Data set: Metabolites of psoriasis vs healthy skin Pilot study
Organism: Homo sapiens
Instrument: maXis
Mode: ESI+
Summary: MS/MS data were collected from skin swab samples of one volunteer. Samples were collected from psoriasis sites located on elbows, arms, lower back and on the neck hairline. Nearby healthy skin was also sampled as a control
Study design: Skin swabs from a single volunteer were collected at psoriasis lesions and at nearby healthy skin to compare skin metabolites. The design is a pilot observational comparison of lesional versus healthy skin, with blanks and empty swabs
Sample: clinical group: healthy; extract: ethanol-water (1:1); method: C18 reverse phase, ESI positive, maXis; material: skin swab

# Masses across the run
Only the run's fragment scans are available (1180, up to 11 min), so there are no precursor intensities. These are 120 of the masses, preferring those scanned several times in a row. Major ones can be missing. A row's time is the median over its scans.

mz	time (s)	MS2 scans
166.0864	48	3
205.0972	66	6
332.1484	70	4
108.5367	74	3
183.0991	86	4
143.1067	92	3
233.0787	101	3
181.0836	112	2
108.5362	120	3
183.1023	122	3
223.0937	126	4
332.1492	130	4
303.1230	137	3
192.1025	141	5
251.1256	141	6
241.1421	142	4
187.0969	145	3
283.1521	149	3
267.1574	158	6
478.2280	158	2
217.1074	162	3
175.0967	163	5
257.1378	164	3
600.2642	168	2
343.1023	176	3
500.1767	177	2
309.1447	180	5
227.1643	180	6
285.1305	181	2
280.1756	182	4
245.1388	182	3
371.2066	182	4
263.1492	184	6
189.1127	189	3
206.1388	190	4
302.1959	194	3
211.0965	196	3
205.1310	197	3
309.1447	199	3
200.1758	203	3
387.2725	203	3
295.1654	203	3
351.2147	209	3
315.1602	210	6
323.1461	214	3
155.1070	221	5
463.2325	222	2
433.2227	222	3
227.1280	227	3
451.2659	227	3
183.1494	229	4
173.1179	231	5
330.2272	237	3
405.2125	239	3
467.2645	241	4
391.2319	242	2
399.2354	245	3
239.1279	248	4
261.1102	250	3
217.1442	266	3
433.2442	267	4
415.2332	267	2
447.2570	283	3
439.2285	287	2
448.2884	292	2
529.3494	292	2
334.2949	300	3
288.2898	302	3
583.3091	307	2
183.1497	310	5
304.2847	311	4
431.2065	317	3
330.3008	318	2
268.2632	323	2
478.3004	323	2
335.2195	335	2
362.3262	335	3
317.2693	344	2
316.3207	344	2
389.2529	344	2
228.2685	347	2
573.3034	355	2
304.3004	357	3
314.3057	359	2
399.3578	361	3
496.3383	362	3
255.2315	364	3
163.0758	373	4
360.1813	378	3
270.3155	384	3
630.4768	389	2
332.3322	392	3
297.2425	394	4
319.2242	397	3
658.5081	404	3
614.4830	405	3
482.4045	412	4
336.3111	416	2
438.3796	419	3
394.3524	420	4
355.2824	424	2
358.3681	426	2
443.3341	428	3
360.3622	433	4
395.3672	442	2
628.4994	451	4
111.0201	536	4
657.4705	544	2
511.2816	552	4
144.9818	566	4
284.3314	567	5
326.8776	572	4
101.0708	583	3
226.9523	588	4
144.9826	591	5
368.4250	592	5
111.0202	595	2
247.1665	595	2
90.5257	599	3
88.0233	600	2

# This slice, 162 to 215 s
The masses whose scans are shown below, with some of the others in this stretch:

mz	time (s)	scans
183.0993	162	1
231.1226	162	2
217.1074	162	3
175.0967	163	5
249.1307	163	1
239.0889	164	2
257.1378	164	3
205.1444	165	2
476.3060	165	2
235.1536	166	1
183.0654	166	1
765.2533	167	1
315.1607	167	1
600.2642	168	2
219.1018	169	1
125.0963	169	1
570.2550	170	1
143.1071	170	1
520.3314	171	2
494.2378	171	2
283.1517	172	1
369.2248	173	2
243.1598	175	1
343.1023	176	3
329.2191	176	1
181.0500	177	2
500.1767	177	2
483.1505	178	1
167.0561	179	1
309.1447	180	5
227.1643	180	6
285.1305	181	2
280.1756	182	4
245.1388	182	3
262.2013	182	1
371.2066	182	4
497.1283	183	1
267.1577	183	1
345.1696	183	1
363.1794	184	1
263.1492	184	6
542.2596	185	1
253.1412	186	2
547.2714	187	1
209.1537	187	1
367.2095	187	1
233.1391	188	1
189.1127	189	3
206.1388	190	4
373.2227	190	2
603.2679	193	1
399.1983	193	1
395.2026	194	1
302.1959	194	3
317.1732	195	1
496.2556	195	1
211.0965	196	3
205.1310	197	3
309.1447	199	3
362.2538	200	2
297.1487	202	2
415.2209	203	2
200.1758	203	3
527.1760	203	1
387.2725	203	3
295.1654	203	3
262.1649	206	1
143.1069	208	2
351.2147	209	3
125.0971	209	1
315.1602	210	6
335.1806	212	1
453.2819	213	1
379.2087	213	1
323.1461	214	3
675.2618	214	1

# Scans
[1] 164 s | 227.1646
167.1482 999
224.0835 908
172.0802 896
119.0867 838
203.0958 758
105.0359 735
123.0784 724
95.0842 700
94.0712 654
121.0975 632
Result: Best ion formula, uncertain: C13H23O3+. Much of the strong signal is not assigned to this ion.

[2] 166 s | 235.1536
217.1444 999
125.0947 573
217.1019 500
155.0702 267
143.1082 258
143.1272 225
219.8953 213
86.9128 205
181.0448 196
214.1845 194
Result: No confident formula. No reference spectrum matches.

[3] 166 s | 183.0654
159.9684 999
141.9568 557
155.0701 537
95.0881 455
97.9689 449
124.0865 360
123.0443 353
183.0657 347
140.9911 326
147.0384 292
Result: C9H11O4+; most likely C9H10O4 as [M+H]+. No structure assigned. Much of the strong signal is not assigned to this ion.

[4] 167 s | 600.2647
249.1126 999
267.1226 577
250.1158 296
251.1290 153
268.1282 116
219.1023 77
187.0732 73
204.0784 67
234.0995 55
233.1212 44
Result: Tentatively Lyoniresinol 9'-glucoside, COc1cc(C2c3c(cc(OC)c(O)c3OC)CC(CO)C2COC2OC(CO)C(O)C(O)C2O)cc(OC)c1O or a related isomer (C28H38O13, [M+NH4]+). Class: Lignan glycosides. This scan alone may not settle the call.
Assigned peaks: 219.1023 = C13H15O3+; 249.1126 = C14H17O4+; 267.1226 = C14H19O5+

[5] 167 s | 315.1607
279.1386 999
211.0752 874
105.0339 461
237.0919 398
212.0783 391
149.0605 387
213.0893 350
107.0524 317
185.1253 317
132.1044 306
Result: Best ion formula, uncertain: C19H23O4+. This scan alone may not settle the call.

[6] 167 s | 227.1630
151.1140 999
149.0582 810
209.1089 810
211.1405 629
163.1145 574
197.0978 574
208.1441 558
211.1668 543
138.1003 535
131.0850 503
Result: No confident formula. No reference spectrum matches.

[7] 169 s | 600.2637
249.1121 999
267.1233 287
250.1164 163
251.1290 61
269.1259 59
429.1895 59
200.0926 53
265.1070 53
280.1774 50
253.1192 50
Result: Likely Lyoniresinol 9'-glucoside, COc1cc(C2c3c(cc(OC)c(O)c3OC)CC(CO)C2COC2OC(CO)C(O)C(O)C2O)cc(OC)c1O or a close isomer (C28H38O13, [M+NH4]+). Class: Lignan glycosides.
Ranked candidates for C28H38O13 [M+NH4]+: Lyoniresinol 9'-glucoside, COc1cc(C2c3c(cc(OC)c(O)c3OC)CC(CO)C2COC2OC(CO)C(O)C(O)C2O)cc(OC)c1O (32%); Lyoniresinol 9-glucoside, COc1cc(C2c3c(cc(OC)c(O)c3OC)CC(COC3OC(CO)C(O)C(O)C3O)C2CO)cc(OC)c1O (11%); COc1cc(C2c3c(cc(OC)c(OC)c3O)CC(COC3OC(CO)C(O)C(O)C3O)C2CO)cc(O)c1OC (4%); other (53%)
Assigned peaks: 200.0926 = C9H14NO4+; 249.1121 = C14H17O4+; 265.1070 = C14H17O5+; 267.1233 = C14H19O5+

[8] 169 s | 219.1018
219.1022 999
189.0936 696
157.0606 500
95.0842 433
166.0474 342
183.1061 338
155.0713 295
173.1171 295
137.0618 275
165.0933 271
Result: Best ion formula, uncertain: C13H15O3+.

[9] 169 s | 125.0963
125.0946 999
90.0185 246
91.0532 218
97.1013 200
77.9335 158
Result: C8H13O+; most likely C8H12O as [M+H]+. No structure assigned.

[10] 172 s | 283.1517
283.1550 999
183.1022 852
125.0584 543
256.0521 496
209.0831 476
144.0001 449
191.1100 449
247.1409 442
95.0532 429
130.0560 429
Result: No confident formula. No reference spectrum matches.

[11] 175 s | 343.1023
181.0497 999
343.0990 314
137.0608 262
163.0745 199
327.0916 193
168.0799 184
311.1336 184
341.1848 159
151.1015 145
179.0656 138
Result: Best ion formula, uncertain: C15H19O9+. Much of the strong signal is not assigned to this ion.

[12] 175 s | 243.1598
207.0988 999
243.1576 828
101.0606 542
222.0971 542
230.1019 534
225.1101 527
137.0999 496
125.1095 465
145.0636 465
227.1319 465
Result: No confident formula. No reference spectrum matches.

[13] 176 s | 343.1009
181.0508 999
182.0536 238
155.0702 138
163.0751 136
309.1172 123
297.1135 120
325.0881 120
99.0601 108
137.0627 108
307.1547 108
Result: Best ion formula, uncertain: C15H19O9+. This scan alone may not settle the call.

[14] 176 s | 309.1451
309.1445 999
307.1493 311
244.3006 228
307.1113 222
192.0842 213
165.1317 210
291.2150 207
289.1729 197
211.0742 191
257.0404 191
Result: Best ion formula, uncertain: C15H21N2O5+. This spectrum alone may not be enough to confirm it. Much of the strong signal is not assigned to this ion.

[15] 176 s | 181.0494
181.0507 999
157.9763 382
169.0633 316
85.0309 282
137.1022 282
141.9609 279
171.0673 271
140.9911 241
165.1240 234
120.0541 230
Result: Ion formula C9H9O4+; adduct and structure open. This scan alone may not settle the call. Much of the strong signal is not assigned to this ion.

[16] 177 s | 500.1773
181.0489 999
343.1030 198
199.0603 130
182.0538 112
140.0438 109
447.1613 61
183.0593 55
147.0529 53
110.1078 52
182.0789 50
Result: C22H30NO12+; most likely C22H26O12 as [M+NH4]+. No structure assigned.
Ranked candidates for C22H26O12 [M+NH4]+: 4-Hydroxy-2-methoxyphenol 1-O-(6-O-syringoyl)glucoside, COc1cc(O)ccc1OC1OC(COC(=O)c2cc(OC)c(O)c(OC)c2)C(O)C(O)C1O (38%); COc1ccc(OC2OC(COC(=O)c3cc(OC)c(O)c(OC)c3)C(O)C(O)C2O)c(O)c1 (10%); COc1cc(OC2OC(COC(=O)c3cc(OC)c(O)c(OC)c3)C(O)C(O)C2O)ccc1O (8%); other (44%)
Assigned peaks: 181.0489 = C9H9O4+; 199.0603 = C9H11O5+; 343.1030 = C15H19O9+

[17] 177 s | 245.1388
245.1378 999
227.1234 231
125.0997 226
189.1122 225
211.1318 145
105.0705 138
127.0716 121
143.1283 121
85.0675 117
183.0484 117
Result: Ion formula C12H21O5+; adduct and structure open. This scan alone may not settle the call.

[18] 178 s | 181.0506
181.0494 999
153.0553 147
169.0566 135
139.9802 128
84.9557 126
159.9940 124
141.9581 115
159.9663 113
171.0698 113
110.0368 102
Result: Ion formula C9H9O4+; adduct and structure open. This scan alone may not settle the call.

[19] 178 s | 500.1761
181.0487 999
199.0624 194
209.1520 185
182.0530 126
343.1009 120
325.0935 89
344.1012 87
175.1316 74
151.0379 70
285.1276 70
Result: C22H30NO12+; most likely C22H26O12 as [M+NH4]+. No structure assigned. This scan alone may not settle the call.
Ranked candidates for C22H26O12 [M+NH4]+: 4-Hydroxy-2-methoxyphenol 1-O-(6-O-syringoyl)glucoside, COc1cc(O)ccc1OC1OC(COC(=O)c2cc(OC)c(O)c(OC)c2)C(O)C(O)C1O (31%); COc1ccc(OC2OC(COC(=O)c3cc(OC)c(O)c(OC)c3)C(O)C(O)C2O)c(O)c1 (9%); COc1cc(OC2OC(COC(=O)c3cc(OC)c(O)c(OC)c3)C(O)C(O)C2O)ccc1O (6%); other (54%)
Assigned peaks: 181.0487 = C9H9O4+; 199.0624 = C12H9NO2+•; 285.1276 = C21H17O+; 343.1009 = C15H19O9+

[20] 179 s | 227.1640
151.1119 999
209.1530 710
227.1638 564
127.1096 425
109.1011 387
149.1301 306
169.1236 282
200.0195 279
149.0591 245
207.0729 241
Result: Ion formula C13H23O3+; adduct and structure open. Much of the strong signal is not assigned to this ion.

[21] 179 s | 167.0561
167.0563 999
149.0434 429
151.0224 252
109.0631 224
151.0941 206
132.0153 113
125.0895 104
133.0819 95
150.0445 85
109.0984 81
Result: Best ion formula, uncertain: C5H11O6+. This scan alone may not settle the call.

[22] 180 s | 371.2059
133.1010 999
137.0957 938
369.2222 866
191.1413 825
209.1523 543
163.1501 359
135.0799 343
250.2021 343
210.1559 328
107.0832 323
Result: Best ion formula, uncertain: C19H31O7+. Much of the strong signal is not assigned to this ion.

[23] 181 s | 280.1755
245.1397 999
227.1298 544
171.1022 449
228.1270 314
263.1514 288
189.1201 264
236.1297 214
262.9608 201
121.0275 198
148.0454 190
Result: Ion formula C12H26NO6+; adduct and structure open. This scan alone may not settle the call. Much of the strong signal is not assigned to this ion.

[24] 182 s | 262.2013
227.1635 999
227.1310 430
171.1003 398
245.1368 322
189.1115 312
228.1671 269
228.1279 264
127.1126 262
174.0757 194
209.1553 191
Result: Best ion formula, uncertain: C13H28NO4+. Much of the strong signal is not assigned to this ion.

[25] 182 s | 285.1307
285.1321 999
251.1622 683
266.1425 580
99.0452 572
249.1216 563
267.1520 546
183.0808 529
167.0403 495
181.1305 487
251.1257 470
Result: Best ion formula, uncertain: C12H22NaO6+. This ion alone may not settle the call.

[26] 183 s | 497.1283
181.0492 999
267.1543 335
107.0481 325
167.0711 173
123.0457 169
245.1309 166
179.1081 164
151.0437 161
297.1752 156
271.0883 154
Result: Best ion formula, uncertain: C22H25O13+. This scan alone may not settle the call.

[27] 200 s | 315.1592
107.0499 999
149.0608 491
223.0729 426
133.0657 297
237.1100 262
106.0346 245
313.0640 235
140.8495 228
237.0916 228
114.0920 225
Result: C19H23O4+; most likely C19H22O4 as [M+H]+. No structure assigned. Much of the strong signal is not assigned to this ion.

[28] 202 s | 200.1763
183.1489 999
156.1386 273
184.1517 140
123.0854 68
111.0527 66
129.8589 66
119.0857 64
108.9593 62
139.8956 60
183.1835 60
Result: Best ion formula, uncertain: C10H22N3O+. This ion alone may not settle the call.
Assigned peaks: 156.1386 = C9H18NO+ (CH4N2 lost); 183.1489 = C10H19N2O+ (NH3 lost)

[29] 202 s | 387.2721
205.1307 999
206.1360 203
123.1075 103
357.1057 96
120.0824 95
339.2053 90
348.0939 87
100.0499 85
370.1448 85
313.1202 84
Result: Best ion formula, uncertain: C20H36N4NaO2+. This scan alone may not settle the call.
Assigned peaks: 100.0499 = C3H6N3O+; 205.1307 = C10H18N2NaO+

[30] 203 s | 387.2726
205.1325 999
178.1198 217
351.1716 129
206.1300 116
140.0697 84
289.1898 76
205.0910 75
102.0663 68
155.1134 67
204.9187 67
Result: Ion formula C20H36N4NaO2+; adduct and structure open. This scan alone may not settle the call.

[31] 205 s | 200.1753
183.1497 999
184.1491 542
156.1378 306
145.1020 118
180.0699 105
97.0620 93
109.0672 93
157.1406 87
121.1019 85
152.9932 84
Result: Ion formula C10H22N3O+; adduct and structure open. This scan alone may not settle the call.
Ranked candidates for C10H18N2O [M+NH4]+: N-(1-cyano-2-methylpropyl)-2,2-dimethylpropanamide, CC(C)C(C#N)NC(=O)C(C)(C)C (14%); N-(2-cyanobutan-2-yl)-2,2-dimethylpropanamide, CCC(C)(C#N)NC(=O)C(C)(C)C (9%); N-(1-cyanobutyl)-2,2-dimethylpropanamide, CCCC(C#N)NC(=O)C(C)(C)C (6%); N-(1-cyano-2-methylpropyl)-3-methylbutanamide, CC(C)CC(=O)NC(C#N)C(C)C (5%); other (66%)
Assigned peaks: 121.1019 = C9H13+; 156.1378 = C9H18NO+ (CH4N2 lost); 183.1497 = C10H19N2O+ (NH3 lost)

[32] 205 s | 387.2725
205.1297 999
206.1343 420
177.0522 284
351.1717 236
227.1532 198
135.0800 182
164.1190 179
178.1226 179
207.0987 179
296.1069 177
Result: Ion formula C20H36N4NaO2+; adduct and structure open. This scan alone may not settle the call.

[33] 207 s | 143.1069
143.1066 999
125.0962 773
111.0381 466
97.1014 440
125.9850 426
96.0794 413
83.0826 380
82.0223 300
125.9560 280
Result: C8H15O2+; most likely C8H14O2 as [M+H]+. No structure assigned. Much of the strong signal is not assigned to this ion.

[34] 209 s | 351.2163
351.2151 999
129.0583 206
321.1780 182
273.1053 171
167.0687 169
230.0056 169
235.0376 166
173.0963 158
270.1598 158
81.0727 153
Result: Best ion formula, uncertain: C20H31O5+.

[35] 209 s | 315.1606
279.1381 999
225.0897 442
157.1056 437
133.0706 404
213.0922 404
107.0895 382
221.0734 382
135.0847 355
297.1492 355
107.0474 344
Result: Best ion formula, uncertain: C19H23O4+. This scan alone may not settle the call. Much of the strong signal is not assigned to this ion.

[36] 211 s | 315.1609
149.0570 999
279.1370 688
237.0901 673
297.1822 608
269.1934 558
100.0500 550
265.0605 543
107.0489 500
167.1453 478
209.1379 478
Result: Ion formula C19H23O4+; adduct and structure open. This scan alone may not settle the call. Much of the strong signal is not assigned to this ion.

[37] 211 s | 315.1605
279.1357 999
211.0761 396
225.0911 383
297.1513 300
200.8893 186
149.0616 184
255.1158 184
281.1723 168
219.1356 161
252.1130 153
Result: Best ion formula, uncertain: C19H23O4+. This scan alone may not settle the call. Much of the strong signal is not assigned to this ion.

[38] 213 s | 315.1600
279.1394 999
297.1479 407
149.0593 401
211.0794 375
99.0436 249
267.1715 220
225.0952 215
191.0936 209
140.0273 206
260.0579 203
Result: C19H23O4+; most likely C19H22O4 as [M+H]+. No structure assigned. Much of the strong signal is not assigned to this ion.

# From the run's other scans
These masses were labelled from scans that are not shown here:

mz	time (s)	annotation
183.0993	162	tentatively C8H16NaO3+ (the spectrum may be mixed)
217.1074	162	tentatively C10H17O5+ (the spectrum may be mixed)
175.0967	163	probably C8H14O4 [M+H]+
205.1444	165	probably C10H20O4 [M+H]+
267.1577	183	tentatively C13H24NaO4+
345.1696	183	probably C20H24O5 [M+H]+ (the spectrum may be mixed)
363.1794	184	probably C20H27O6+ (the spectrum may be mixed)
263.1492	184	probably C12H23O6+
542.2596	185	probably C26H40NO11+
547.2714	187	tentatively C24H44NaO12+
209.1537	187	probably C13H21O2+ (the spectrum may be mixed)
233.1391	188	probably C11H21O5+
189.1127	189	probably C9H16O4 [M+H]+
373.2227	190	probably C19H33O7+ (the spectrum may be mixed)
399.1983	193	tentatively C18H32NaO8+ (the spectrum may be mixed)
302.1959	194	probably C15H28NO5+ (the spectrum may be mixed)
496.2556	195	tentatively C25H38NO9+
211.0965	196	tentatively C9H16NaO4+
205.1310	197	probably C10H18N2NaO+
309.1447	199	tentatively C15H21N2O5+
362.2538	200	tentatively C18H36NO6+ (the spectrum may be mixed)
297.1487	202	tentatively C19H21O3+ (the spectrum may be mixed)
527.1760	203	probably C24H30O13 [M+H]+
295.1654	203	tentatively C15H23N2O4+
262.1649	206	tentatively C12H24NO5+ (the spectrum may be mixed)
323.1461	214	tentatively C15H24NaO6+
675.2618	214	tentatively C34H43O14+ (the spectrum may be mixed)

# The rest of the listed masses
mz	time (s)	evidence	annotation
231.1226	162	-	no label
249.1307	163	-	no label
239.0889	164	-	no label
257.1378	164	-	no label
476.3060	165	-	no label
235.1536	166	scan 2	no label
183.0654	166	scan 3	probably C9H10O4 [M+H]+ (the spectrum may be mixed)
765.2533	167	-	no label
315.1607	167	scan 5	tentatively C19H23O4+
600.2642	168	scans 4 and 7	likely Lyoniresinol 9'-glucoside or an isomer, C28H38O13 [M+NH4]+
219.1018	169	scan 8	tentatively C13H15O3+
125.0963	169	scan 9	probably C8H12O [M+H]+
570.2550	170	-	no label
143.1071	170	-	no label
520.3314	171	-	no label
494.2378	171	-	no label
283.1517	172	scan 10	no label
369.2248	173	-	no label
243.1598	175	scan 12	no label
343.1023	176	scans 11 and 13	tentatively C15H19O9+ (the spectrum may be mixed)
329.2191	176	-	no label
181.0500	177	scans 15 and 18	probably C9H9O4+ (the spectrum may be mixed)
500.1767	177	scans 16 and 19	probably C22H26O12 [M+NH4]+
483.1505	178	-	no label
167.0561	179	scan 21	tentatively C5H11O6+
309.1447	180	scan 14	tentatively C15H21N2O5+ (the spectrum may be mixed)
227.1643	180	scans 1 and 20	tentatively C13H23O3+ (the spectrum may be mixed)
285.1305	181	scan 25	tentatively C12H22NaO6+
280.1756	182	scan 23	probably C12H26NO6+ (the spectrum may be mixed)
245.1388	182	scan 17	probably C12H21O5+
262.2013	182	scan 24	tentatively C13H28NO4+ (the spectrum may be mixed)
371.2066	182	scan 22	tentatively C19H31O7+ (the spectrum may be mixed)
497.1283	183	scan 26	tentatively C22H25O13+
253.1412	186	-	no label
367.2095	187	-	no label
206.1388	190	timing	probably [M+NH4]+ of the molecule that gives 189.1127 (C9H16O4)
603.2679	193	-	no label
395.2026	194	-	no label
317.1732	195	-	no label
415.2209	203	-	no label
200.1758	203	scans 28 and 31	tentatively C10H22N3O+
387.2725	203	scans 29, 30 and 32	tentatively C20H36N4NaO2+
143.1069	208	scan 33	probably C8H14O2 [M+H]+ (the spectrum may be mixed)
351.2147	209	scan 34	tentatively C20H31O5+
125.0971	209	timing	probably [M+H-H2O]+ of the molecule that gives 143.1069 (C8H14O2)
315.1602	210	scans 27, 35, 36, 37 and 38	probably C19H22O4 [M+H]+ (the spectrum may be mixed)
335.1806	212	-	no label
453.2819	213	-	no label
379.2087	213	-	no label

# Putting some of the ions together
- At 189 s, 2 masses probably come from one molecule, C9H16O4: 189.1127 [M+H]+ and 206.1388 [M+NH4]+.
- At 208 s, 2 masses probably come from one molecule, C8H14O2: 143.1069 [M+H]+ and 125.0971 [M+H-H2O]+.